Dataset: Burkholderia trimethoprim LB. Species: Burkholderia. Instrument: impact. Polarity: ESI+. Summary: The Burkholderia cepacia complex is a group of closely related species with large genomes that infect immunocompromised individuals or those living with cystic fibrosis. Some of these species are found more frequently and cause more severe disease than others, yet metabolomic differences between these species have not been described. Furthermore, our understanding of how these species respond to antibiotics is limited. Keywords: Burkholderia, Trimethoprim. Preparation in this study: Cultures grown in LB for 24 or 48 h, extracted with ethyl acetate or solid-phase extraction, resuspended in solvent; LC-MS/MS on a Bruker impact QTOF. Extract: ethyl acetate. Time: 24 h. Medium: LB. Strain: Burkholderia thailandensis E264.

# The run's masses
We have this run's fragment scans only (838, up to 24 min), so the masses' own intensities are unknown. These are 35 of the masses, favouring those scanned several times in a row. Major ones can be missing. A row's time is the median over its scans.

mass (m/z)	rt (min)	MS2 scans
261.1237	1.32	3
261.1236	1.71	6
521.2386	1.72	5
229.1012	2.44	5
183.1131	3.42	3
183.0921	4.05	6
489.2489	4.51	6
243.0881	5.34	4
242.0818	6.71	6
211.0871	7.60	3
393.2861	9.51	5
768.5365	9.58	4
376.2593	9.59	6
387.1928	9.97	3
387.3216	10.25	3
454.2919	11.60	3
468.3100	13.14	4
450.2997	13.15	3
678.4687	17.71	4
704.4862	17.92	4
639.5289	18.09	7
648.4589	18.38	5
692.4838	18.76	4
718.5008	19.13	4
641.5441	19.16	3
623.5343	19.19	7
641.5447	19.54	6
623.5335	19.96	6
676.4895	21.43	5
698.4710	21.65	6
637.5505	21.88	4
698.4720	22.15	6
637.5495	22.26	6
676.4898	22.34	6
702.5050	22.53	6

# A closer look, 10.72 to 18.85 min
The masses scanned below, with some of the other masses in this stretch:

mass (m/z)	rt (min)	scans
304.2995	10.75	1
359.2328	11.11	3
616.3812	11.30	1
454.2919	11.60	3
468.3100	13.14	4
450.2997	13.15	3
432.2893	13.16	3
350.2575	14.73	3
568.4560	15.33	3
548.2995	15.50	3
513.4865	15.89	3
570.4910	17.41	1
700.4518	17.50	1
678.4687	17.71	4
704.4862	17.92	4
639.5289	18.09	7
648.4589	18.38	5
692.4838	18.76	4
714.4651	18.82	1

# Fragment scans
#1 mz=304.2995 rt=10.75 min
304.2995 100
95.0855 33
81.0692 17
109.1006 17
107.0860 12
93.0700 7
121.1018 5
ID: Ion formula probably C21H38N+. Confidence 0.86.
Fragment ions:
m/z 304.2995 precursor
m/z 121.1018 C9H13+
m/z 109.1006 C8H13+
m/z 107.0860 C8H11+
m/z 95.0855 C7H11+
m/z 93.0700 C7H9+
m/z 81.0692 C6H9+

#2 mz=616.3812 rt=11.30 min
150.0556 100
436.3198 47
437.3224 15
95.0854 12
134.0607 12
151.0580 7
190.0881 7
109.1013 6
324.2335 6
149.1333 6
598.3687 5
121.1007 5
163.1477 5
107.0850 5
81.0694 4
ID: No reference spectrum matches. Formula: undetermined. Neutral losses: C6H12O6 to 436.3198. Low-mass fragments fit 163.1477 C12H19+, 149.1333 C11H17+, 121.1007 C9H13+, 109.1013 C8H13+, 95.0854 C7H11+.

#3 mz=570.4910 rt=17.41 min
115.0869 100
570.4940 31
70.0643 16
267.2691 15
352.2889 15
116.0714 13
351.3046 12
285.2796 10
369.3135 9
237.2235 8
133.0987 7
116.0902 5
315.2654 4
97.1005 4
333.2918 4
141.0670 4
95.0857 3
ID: C33H65N2O5+; most likely C33H64N2O5 as [M+H]+. No structure assigned. The selected precursor is its M+1 isotope peak. Confidence 0.72.

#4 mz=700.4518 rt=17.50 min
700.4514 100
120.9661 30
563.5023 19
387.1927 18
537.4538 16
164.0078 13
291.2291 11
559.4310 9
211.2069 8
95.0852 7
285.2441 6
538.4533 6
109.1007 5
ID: Ion formula probably C35H68NNaO9P+. Confidence 0.65.
Fragment ions:
m/z 700.4514 precursor
m/z 563.5023 C34H68NaO4+
m/z 537.4538 C33H61O5+
m/z 291.2291 C17H32NaO2+
m/z 285.2441 C17H33O3+
m/z 211.2069 C14H27O+
m/z 164.0078 C2H8NNaO4P+
m/z 109.1007 C8H13+
m/z 95.0852 C7H11+

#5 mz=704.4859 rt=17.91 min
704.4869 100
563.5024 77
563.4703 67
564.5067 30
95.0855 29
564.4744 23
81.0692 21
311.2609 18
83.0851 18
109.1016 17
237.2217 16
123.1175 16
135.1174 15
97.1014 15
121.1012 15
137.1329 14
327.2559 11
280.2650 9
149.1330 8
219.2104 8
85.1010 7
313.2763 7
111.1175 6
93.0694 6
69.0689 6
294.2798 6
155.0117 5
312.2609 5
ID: C37H71NO9P+; most likely C37H70NO9P as [M+H]+. No structure assigned. Confidence 0.80.
Fragment ions:
m/z 704.4869 precursor
m/z 563.5024 C36H67O4+
m/z 563.4703 C35H63O5+
m/z 327.2559 C22H33NO+•
m/z 311.2609 C22H33N+•
m/z 294.2798 C19H36NO+
m/z 280.2650 C18H34NO+
m/z 237.2217 C16H29O+
m/z 219.2104 C16H27+
m/z 155.0117 C3H8O5P+
m/z 149.1330 C11H17+
m/z 137.1329 C10H17+
m/z 135.1174 C10H15+
m/z 123.1175 C9H15+
m/z 121.1012 C9H13+
m/z 111.1175 C8H15+
m/z 109.1016 C8H13+
m/z 97.1014 C7H13+
m/z 95.0855 C7H11+
m/z 93.0694 C7H9+
m/z 85.1010 C6H13+
m/z 83.0851 C6H11+
m/z 81.0692 C6H9+

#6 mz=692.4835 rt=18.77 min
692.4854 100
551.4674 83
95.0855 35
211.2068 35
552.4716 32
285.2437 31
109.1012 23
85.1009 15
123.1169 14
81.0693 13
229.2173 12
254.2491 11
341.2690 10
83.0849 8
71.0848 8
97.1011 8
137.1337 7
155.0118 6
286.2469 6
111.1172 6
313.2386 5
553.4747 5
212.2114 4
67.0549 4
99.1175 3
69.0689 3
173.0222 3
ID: Tentatively CCCCCCCCCCCCCC(=O)NCCOP(=O)(O)OCC(COC(=O)CCCCCCCCCCCC)OC(=O)CCC or a related isomer (C36H70NO9P, [M+H]+). Confidence 0.52.
Fragment ions:
m/z 692.4854 precursor
m/z 551.4674 C34H63O5+
m/z 341.2690 C20H37O4+
m/z 313.2386 C18H33O4+
m/z 285.2437 C17H33O3+
m/z 254.2491 C16H32NO+
m/z 229.2173 C14H29O2+
m/z 211.2068 C14H27O+
m/z 137.1337 C10H17+
m/z 123.1169 C9H15+
m/z 111.1172 C8H15+
m/z 109.1012 C8H13+
m/z 97.1011 C7H13+
m/z 95.0855 C7H11+
m/z 85.1009 C6H13+
m/z 83.0849 C6H11+
m/z 81.0693 C6H9+
m/z 71.0848 C5H11+
m/z 67.0549 C5H7+

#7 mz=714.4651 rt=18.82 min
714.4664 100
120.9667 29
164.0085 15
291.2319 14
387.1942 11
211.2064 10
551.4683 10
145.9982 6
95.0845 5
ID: Appears at about the same time as scan 6, and together they fit one molecule, C36H70NO9P, as [M+H]+ there and [M+Na]+ here. So this ion is probably C36H70NNaO9P+.
Fragment ions:
m/z 714.4664 precursor
m/z 291.2319 C19H31O2+
m/z 211.2064 C14H27O+
m/z 164.0085 C2H8NNaO4P+
m/z 145.9982 C2H6NNaO3P+

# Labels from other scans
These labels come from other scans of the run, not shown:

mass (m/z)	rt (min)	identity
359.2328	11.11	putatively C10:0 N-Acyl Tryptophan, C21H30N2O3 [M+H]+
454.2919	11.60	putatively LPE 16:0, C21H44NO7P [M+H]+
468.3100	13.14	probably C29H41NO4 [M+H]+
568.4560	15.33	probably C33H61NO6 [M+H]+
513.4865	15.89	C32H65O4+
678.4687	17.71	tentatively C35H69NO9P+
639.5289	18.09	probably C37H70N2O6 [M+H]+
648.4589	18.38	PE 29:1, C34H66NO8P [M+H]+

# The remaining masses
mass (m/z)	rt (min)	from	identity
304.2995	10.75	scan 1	tentatively C21H38N+
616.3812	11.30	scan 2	unlabelled
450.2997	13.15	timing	probably [M+H-H2O]+ of the molecule that gives 468.3100 (C29H41NO4)
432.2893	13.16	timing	probably [M+H-2H2O]+ of the molecule that gives 468.3100 (C29H41NO4)
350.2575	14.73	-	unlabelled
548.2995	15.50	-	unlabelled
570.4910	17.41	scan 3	perhaps an isotope peak of C33H65N2O5+
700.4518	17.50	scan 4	tentatively C35H68NNaO9P+
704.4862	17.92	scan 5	probably C37H70NO9P [M+H]+
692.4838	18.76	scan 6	tentatively CCCCCCCCCCCCCC(=O)NCCOP(=O)(O)OCC(COC(=O)CCCCCCCCCCCC)OC(=O)CCC or an isomer, C36H70NO9P [M+H]+
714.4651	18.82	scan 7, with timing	probably [M+Na]+ of the molecule that gives 692.4838 (C36H70NO9P)

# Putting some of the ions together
- At 13.14 min, 3 masses probably come from one molecule, C29H41NO4: 468.3100 [M+H]+, 450.2997 [M+H-H2O]+ and 432.2893 [M+H-2H2O]+.
- At 18.76 min, 2 masses probably come from one molecule, tentatively CCCCCCCCCCCCCC(=O)NCCOP(=O)(O)OCC(COC(=O)CCCCCCCCCCCC)OC(=O)CCC or an isomer (C36H70NO9P): 692.4838 [M+H]+ and 714.4651 [M+Na]+.